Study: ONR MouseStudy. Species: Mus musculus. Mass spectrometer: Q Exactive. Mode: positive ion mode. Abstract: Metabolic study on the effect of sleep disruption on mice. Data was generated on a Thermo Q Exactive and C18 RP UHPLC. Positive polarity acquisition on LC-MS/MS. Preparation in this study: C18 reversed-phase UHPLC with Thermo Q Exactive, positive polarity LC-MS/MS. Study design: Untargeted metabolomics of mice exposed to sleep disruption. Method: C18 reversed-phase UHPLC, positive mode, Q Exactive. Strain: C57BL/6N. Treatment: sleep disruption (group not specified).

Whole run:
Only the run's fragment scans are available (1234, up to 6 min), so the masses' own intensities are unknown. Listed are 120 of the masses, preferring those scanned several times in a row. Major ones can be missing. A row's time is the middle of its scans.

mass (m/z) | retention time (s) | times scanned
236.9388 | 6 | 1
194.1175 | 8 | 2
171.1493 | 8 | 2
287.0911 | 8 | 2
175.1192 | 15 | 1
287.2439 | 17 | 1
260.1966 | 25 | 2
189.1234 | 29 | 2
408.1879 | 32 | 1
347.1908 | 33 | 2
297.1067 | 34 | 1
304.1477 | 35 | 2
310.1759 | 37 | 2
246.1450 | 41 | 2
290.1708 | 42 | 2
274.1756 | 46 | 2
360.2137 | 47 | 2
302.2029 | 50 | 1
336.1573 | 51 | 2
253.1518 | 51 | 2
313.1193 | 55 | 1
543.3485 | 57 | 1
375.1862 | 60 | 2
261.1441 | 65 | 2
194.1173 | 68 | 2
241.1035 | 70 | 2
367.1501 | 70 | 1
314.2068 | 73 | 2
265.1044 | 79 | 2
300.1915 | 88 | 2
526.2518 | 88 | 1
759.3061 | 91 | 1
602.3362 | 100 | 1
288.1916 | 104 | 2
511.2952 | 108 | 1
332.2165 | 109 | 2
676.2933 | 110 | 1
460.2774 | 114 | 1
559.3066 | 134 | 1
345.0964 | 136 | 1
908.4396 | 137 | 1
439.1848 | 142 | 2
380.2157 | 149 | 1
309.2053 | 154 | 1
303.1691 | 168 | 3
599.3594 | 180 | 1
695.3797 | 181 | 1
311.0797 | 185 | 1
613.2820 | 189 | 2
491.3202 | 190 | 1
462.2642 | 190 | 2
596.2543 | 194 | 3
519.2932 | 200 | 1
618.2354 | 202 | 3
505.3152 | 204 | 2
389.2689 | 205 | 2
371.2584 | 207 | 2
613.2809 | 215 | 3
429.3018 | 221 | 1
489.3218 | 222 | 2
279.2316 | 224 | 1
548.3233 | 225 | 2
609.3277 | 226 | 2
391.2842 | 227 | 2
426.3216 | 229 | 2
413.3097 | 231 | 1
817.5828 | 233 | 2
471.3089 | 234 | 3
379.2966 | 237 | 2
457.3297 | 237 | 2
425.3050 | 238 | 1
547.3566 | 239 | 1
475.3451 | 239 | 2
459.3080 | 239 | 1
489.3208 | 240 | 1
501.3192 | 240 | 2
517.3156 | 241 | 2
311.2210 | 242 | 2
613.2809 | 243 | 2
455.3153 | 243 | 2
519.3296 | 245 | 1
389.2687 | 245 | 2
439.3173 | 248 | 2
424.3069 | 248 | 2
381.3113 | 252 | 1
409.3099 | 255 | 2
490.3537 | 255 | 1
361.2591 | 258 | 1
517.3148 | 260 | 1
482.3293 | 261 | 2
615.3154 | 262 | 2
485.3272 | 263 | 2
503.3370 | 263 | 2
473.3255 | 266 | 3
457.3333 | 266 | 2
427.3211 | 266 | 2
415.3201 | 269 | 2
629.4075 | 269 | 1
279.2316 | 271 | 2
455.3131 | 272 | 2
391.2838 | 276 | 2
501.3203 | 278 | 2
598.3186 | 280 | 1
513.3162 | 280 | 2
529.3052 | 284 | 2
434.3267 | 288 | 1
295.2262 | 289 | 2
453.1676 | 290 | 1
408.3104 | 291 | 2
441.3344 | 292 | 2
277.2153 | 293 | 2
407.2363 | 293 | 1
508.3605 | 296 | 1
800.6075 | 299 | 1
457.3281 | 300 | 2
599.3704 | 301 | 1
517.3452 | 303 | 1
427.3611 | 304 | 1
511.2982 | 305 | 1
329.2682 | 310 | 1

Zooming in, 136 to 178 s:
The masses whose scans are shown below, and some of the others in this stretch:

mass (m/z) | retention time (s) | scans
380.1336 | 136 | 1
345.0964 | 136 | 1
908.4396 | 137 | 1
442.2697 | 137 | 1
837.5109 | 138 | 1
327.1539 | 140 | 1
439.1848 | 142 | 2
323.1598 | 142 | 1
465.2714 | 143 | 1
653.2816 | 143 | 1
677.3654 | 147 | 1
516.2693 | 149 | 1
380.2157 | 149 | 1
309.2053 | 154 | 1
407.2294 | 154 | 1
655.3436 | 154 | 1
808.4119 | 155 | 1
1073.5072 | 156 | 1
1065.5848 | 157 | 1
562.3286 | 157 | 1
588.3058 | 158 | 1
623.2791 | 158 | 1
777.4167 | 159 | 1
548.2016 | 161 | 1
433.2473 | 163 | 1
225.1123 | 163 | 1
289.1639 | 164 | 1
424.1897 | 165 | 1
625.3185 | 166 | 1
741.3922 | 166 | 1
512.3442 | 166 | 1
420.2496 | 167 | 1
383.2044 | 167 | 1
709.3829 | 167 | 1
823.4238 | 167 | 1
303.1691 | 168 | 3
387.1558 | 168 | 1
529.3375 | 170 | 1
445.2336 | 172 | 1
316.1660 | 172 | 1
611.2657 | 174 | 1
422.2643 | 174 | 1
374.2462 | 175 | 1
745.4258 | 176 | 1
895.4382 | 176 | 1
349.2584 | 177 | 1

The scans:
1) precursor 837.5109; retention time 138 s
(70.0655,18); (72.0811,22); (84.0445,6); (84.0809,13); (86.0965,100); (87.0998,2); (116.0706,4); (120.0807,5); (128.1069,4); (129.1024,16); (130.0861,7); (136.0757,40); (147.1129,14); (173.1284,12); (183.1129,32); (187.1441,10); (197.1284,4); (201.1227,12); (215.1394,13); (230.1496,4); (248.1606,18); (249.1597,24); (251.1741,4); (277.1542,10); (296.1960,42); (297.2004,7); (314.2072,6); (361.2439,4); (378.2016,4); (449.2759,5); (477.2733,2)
Fragments with one fitting formula: 147.1129 C6H15N2O2+, 136.0757 C8H10NO+, 129.1024 C6H13N2O+, 120.0807 C8H10N+, 86.0965 C5H12N+, 84.0809 C5H10N+, 84.0445 C4H6NO+, 72.0811 C4H10N+, 70.0655 C4H8N+. Often a marker: 136.0757 (tyrosine immonium), 86.0965 (leucine or isoleucine immonium), 70.0655 (proline immonium); isomers are possible.

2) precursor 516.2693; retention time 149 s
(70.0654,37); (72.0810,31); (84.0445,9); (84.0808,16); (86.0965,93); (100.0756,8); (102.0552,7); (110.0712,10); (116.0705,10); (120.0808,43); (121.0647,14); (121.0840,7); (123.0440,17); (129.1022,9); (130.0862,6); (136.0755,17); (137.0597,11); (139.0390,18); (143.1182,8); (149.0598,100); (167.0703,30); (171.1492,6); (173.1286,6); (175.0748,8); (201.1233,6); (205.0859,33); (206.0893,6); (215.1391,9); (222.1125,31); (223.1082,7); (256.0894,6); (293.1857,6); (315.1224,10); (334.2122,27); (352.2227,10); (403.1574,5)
Fragments with one fitting formula: 171.1492 C9H19N2O+, 143.1182 C7H15N2O+, 139.0390 C7H7O3+, 130.0862 C6H12NO2+, 129.1022 C6H13N2O+, 120.0808 C8H10N+, 116.0705 C5H10NO2+, 110.0712 C5H8N3+, 102.0552 C4H8NO2+, 86.0965 C5H12N+, 84.0808 C5H10N+, 84.0445 C4H6NO+, 72.0810 C4H10N+, 70.0654 C4H8N+. Often a marker: 120.0808 (phenylalanine immonium), 86.0965 (leucine or isoleucine immonium), 84.0808 (lysine or pipecolate immonium); isomers are possible. Candidate ion formulas, none certain: C27H38N3O7+, score 0.10.

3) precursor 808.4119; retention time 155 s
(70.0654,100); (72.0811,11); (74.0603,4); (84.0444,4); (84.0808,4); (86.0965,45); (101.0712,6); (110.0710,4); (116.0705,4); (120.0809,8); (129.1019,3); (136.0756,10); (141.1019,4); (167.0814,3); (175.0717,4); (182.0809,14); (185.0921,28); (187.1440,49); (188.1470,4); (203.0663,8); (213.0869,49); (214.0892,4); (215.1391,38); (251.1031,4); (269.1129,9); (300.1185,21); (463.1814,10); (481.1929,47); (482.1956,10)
Ion C37H58N7O13+, likely [M+H]+ of C37H57N7O13; structure open.
Fragment ions: 70.0654 C4H8N+; 72.0811 C4H10N+; 84.0444 C4H6NO+; 86.0965 C5H12N+; 101.0712 C4H9N2O+; 110.0710 C5H8N3+; 120.0809 C8H10N+; 136.0756 C8H10NO+; 182.0809 C9H12NO3+; 185.0921 C8H13N2O3+; 187.1440 C9H19N2O2+; 203.0663 C7H11N2O5+; 213.0869 C9H13N2O4+; 215.1391 C10H19N2O3+; 269.1129 C12H17N2O5+; 300.1185 C12H18N3O6+

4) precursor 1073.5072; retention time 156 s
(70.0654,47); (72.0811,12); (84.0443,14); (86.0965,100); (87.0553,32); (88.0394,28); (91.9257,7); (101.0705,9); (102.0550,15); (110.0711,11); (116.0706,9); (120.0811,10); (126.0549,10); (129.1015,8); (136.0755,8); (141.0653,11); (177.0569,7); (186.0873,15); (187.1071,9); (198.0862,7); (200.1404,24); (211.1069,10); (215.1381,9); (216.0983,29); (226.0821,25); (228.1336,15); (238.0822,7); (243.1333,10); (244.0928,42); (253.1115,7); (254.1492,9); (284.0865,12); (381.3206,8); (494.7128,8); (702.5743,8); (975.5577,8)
Fragments with one fitting formula: 141.0653 C6H9N2O2+, 126.0549 C6H8NO2+, 120.0811 C8H10N+, 116.0706 C5H10NO2+, 110.0711 C5H8N3+, 102.0550 C4H8NO2+, 101.0705 C4H9N2O+, 88.0394 C3H6NO2+, 87.0553 C3H7N2O+, 86.0965 C5H12N+, 84.0443 C4H6NO+, 72.0811 C4H10N+, 70.0654 C4H8N+. Often a marker: 86.0965 (leucine or isoleucine immonium), 70.0654 (proline immonium); isomers are possible.

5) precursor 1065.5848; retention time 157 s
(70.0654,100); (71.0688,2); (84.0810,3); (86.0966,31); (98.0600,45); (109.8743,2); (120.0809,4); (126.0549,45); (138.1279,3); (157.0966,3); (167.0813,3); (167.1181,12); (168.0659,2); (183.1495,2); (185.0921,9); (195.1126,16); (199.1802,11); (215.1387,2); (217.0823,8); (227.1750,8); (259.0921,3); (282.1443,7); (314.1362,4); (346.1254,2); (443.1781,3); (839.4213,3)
Fragments with one fitting formula: 167.1181 C9H15N2O+, 126.0549 C6H8NO2+, 98.0600 C5H8NO+, 86.0966 C5H12N+, 70.0654 C4H8N+. Often a marker: 86.0966 (leucine or isoleucine immonium), 70.0654 (proline immonium); isomers are possible.

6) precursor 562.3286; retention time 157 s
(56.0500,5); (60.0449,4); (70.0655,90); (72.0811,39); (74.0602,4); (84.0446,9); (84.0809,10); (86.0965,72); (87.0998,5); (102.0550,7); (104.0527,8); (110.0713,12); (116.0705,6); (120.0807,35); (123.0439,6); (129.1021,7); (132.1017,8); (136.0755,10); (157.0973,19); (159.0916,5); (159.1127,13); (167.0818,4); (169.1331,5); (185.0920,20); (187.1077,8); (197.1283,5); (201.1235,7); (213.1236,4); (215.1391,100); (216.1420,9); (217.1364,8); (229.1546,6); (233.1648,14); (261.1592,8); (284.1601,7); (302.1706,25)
Fragments with one fitting formula: 157.0973 C7H13N2O2+, 120.0807 C8H10N+, 116.0705 C5H10NO2+, 102.0550 C4H8NO2+, 86.0965 C5H12N+, 84.0809 C5H10N+, 84.0446 C4H6NO+, 72.0811 C4H10N+, 70.0655 C4H8N+, 56.0500 C3H6N+. Often a marker: 120.0807 (phenylalanine immonium), 86.0965 (leucine or isoleucine immonium), 70.0655 (proline immonium); isomers are possible.

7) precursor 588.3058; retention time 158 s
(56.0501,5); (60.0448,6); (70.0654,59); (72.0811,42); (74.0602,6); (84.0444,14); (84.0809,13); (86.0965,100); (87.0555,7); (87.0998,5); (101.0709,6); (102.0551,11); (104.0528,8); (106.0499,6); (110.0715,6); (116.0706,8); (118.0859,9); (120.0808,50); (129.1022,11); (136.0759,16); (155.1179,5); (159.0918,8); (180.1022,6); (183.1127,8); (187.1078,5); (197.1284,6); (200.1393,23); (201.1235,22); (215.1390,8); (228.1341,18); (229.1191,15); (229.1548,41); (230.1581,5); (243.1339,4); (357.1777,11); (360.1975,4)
Fragments with one fitting formula: 159.0918 C10H11N2+, 136.0759 C8H10NO+, 129.1022 C6H13N2O+, 120.0808 C8H10N+, 118.0859 C5H12NO2+, 116.0706 C5H10NO2+, 106.0499 C3H8NO3+, 102.0551 C4H8NO2+, 101.0709 C4H9N2O+, 87.0555 C3H7N2O+, 86.0965 C5H12N+, 84.0809 C5H10N+, 84.0444 C4H6NO+, 74.0602 C3H8NO+, 72.0811 C4H10N+, 70.0654 C4H8N+, 60.0448 C2H6NO+. Often a marker: 136.0759 (tyrosine immonium), 120.0808 (phenylalanine immonium), 86.0965 (leucine or isoleucine immonium); isomers are possible.

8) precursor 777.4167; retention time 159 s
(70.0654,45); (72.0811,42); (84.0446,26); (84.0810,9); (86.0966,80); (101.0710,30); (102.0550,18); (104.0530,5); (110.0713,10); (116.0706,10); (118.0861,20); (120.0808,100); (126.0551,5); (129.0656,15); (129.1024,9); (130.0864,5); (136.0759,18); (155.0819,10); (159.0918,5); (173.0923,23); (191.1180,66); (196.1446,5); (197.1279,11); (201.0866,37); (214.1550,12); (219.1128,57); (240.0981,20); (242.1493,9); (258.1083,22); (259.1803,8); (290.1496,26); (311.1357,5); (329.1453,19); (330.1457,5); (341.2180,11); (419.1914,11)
Ion C36H57N8O11+, likely [M+H]+ of C36H56N8O11; structure open.
Fragment ions: 70.0654 C4H8N+; 72.0811 C4H10N+; 84.0446 C4H6NO+; 84.0810 C5H10N+; 86.0966 C5H12N+; 101.0710 C4H9N2O+; 102.0550 C4H8NO2+; 110.0713 C5H8N3+; 116.0706 C5H10NO2+; 118.0861 C5H12NO2+; 120.0808 C8H10N+; 126.0551 C6H8NO2+; 129.0656 C5H9N2O2+; 129.1024 C6H13N2O+; 130.0864 C6H12NO2+; 136.0759 C8H10NO+; 155.0819 C7H11N2O2+; 159.0918 C10H11N2+; 173.0923 C7H13N2O3+; 191.1180 C11H15N2O+; 196.1446 C10H18N3O+; 197.1279 C10H17N2O2+; 201.0866 C8H13N2O4+; 214.1550 C10H20N3O2+; 219.1128 C12H15N2O2+; 242.1493 C11H20N3O3+; 258.1083 C10H16N3O5+; 259.1803 C16H23N2O+; 290.1496 C15H20N3O3+

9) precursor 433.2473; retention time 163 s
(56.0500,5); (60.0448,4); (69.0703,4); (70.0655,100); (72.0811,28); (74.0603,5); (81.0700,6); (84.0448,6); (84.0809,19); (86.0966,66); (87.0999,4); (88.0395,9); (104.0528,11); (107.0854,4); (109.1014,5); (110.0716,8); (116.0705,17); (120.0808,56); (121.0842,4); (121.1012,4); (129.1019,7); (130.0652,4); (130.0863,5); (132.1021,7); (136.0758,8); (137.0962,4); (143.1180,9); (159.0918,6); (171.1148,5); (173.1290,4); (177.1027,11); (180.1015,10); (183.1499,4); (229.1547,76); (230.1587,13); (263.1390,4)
Tentative composition C22H33N4O5+.
Fragment ions: 56.0500 C3H6N+; 69.0703 C5H9+; 70.0655 C4H8N+; 72.0811 C4H10N+; 74.0603 C3H8NO+; 81.0700 C6H9+; 84.0448 C4H6NO+; 84.0809 C5H10N+; 86.0966 C5H12N+; 88.0395 C3H6NO2+; 109.1014 C8H13+; 110.0716 C5H8N3+; 116.0705 C5H10NO2+; 120.0808 C8H10N+; 121.1012 C9H13+; 129.1019 C6H13N2O+; 130.0863 C6H12NO2+; 132.1021 C6H14NO2+; 136.0758 C8H10NO+; 143.1180 C7H15N2O+; 159.0918 C10H11N2+; 173.1290 C8H17N2O2+; 177.1027 C10H13N2O+; 180.1015 C10H14NO2+; 183.1499 C10H19N2O+; 229.1547 C11H21N2O3+; 263.1390 C14H19N2O3+

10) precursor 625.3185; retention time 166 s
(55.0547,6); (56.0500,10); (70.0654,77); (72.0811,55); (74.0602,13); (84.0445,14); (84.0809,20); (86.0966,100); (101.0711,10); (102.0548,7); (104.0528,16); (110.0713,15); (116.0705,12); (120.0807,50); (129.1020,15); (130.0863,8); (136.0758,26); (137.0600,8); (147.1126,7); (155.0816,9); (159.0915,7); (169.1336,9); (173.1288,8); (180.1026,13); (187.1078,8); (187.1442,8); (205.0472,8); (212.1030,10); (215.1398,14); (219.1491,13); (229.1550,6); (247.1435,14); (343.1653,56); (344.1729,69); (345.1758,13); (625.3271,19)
Tentative composition C27H49N2O14+. This ion alone may not settle the call.
Fragment ions: 55.0547 C4H7+; 56.0500 C3H6N+; 70.0654 C4H8N+; 72.0811 C4H10N+; 74.0602 C3H8NO+; 84.0445 C4H6NO+; 84.0809 C5H10N+; 86.0966 C5H12N+; 101.0711 C4H9N2O+; 102.0548 C4H8NO2+; 116.0705 C5H10NO2+; 120.0807 C8H10N+; 129.1020 C6H13N2O+; 130.0863 C6H12NO2+; 136.0758 C8H10NO+; 137.0600 C8H9O2+; 147.1126 C6H15N2O2+; 155.0816 C7H11N2O2+; 159.0915 C10H11N2+; 169.1336 C9H17N2O+; 173.1288 C8H17N2O2+; 180.1026 C10H14NO2+; 187.1078 C8H15N2O3+; 187.1442 C9H19N2O2+; 215.1398 C10H19N2O3+; 219.1491 C13H19N2O+; 229.1550 C11H21N2O3+; 247.1435 C14H19N2O2+; 343.1653 C19H23N2O4+

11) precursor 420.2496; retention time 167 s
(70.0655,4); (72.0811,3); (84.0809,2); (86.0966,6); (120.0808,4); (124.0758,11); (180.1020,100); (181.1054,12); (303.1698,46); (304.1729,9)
Candidate ion formulas, none certain: C22H34N3O5+, score 0.53. Top candidate: [M+H]+ of C22H33N3O5. Under C22H34N3O5+: assigned ions: 303.1698 C17H23N2O3+, 180.1020 C10H14NO2+, 124.0758 C7H10NO+, 86.0966 C5H12N+, 70.0655 C4H8N+.

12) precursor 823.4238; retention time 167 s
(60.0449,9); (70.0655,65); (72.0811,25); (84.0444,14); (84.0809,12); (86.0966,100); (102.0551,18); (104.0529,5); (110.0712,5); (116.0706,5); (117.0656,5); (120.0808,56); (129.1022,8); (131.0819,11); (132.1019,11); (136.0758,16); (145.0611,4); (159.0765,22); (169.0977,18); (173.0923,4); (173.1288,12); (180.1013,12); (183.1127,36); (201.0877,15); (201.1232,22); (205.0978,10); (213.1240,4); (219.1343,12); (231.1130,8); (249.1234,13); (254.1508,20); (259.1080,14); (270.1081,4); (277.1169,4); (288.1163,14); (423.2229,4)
Tentative composition C37H59N8O13+.
Fragment ions: 60.0449 C2H6NO+; 70.0655 C4H8N+; 72.0811 C4H10N+; 84.0444 C4H6NO+; 84.0809 C5H10N+; 86.0966 C5H12N+; 102.0551 C4H8NO2+; 110.0712 C5H8N3+; 116.0706 C5H10NO2+; 117.0656 C4H9N2O2+; 120.0808 C8H10N+; 129.1022 C6H13N2O+; 131.0819 C5H11N2O2+; 132.1019 C6H14NO2+; 136.0758 C8H10NO+; 145.0611 C5H9N2O3+; 159.0765 C6H11N2O3+; 169.0977 C8H13N2O2+; 173.0923 C7H13N2O3+; 173.1288 C8H17N2O2+; 180.1013 C10H14NO2+; 183.1127 C9H15N2O2+; 201.1232 C9H17N2O3+; 205.0978 C11H13N2O2+; 213.1240 C10H17N2O3+; 231.1130 C13H15N2O2+; 249.1234 C13H17N2O3+; 254.1508 C12H20N3O3+; 259.1080 C14H15N2O3+; 270.1081 C11H16N3O5+

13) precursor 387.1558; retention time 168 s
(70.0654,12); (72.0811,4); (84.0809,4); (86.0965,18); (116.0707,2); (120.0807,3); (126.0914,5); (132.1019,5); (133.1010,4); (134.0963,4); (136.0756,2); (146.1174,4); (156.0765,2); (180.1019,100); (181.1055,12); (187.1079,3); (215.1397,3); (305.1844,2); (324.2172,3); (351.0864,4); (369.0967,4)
Fragments with one fitting formula: 132.1019 C6H14NO2+, 86.0965 C5H12N+, 70.0654 C4H8N+. Often a marker: 86.0965 (leucine or isoleucine immonium); isomers are possible.

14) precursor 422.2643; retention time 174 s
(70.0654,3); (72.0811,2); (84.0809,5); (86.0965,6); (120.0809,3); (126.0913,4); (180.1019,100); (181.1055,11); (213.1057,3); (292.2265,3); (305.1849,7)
Tentative composition C22H36N3O5+.
Structure candidates for C22H32N2O5 [M+NH4]+, most likely first: 0.10 COC(=O)C(Cc1ccccc1)NC(=O)C1CCC(NC(=O)OC(C)(C)C)CC1 (in silico); 0.08 COC(=O)C(Cc1ccccc1)NC(=O)C1(NC(=O)OC(C)(C)C)CCCCC1; 0.03 COC(=O)C(Cc1ccccc1)NC(=O)CC1CCN(C(=O)OC(C)(C)C)CC1; 0.79 not listed
Fragment ions: 84.0809 C5H10N+; 86.0965 C5H12N+; 180.1019 C10H14NO2+; 305.1849 C17H25N2O3+

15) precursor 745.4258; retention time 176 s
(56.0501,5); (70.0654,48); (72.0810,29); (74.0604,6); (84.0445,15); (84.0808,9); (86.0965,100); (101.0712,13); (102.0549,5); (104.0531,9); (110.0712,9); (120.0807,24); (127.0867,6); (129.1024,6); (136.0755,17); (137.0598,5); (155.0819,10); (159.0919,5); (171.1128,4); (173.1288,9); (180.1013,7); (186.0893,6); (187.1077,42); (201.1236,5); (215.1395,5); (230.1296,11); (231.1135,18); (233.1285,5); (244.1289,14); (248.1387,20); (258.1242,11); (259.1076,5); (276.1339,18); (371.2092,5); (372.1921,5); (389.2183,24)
Tentative composition C36H57N8O9+.
Fragment ions: 56.0501 C3H6N+; 70.0654 C4H8N+; 72.0810 C4H10N+; 74.0604 C3H8NO+; 84.0445 C4H6NO+; 84.0808 C5H10N+; 86.0965 C5H12N+; 101.0712 C4H9N2O+; 102.0549 C4H8NO2+; 110.0712 C5H8N3+; 120.0807 C8H10N+; 127.0867 C6H11N2O+; 129.1024 C6H13N2O+; 136.0755 C8H10NO+; 137.0598 C8H9O2+; 155.0819 C7H11N2O2+; 159.0919 C10H11N2+; 171.1128 C8H15N2O2+; 173.1288 C8H17N2O2+; 180.1013 C10H14NO2+; 187.1077 C8H15N2O3+; 201.1236 C9H17N2O3+; 215.1395 C10H19N2O3+; 230.1296 C13H16N3O+; 231.1135 C13H15N2O2+; 233.1285 C13H17N2O2+; 244.1289 C10H18N3O4+; 248.1387 C13H18N3O2+; 258.1242 C14H16N3O2+; 259.1076 C14H15N2O3+; 276.1339 C14H18N3O3+

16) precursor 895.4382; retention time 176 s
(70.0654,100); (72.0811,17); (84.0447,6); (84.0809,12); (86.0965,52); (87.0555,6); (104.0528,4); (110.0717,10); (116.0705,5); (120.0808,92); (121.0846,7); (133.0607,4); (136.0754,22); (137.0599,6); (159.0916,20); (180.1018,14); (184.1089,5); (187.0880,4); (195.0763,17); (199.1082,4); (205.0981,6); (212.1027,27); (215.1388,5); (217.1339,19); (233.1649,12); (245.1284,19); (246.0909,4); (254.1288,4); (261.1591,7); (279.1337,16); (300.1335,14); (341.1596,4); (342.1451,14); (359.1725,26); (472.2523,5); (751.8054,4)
Fragments with one fitting formula: 159.0916 C10H11N2+, 120.0808 C8H10N+, 87.0555 C3H7N2O+, 86.0965 C5H12N+, 84.0809 C5H10N+, 84.0447 C4H6NO+, 72.0811 C4H10N+, 70.0654 C4H8N+. Often a marker: 159.0916 (tryptophan immonium), 120.0808 (phenylalanine immonium), 86.0965 (leucine or isoleucine immonium); isomers are possible.

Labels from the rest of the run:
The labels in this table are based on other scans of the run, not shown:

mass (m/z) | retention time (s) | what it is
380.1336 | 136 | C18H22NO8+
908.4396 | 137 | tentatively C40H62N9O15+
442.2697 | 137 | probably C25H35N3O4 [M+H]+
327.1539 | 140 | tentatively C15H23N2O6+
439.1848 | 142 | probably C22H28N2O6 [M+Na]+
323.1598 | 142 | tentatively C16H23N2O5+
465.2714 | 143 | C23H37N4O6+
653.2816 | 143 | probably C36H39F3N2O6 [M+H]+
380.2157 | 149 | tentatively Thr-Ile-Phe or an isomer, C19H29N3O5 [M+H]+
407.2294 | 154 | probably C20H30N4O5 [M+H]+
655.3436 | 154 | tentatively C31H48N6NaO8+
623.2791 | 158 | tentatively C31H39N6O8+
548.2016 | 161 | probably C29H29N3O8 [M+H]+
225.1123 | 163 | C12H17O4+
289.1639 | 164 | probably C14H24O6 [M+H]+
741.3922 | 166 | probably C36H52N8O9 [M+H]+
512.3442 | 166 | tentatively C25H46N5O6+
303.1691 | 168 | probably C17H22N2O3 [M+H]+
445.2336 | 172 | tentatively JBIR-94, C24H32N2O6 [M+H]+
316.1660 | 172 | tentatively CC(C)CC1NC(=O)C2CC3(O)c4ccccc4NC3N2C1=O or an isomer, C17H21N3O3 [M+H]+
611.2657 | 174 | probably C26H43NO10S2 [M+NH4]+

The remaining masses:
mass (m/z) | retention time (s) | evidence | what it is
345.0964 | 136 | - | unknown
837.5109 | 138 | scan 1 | unknown
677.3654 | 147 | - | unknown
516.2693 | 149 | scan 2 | unknown
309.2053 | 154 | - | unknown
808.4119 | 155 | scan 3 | probably C37H57N7O13 [M+H]+
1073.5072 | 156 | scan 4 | unknown
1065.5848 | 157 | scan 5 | unknown
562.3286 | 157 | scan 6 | unknown
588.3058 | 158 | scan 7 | unknown
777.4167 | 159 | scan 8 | probably C36H56N8O11 [M+H]+
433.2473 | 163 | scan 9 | tentatively C22H33N4O5+
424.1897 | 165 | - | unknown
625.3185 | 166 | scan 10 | tentatively C27H49N2O14+
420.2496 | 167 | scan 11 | unknown
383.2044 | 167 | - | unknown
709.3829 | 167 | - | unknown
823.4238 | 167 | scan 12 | tentatively C37H59N8O13+
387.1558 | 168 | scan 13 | unknown
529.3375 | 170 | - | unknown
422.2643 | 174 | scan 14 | tentatively C22H36N3O5+
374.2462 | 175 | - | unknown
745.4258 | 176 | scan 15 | tentatively C36H57N8O9+
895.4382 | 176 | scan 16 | unknown
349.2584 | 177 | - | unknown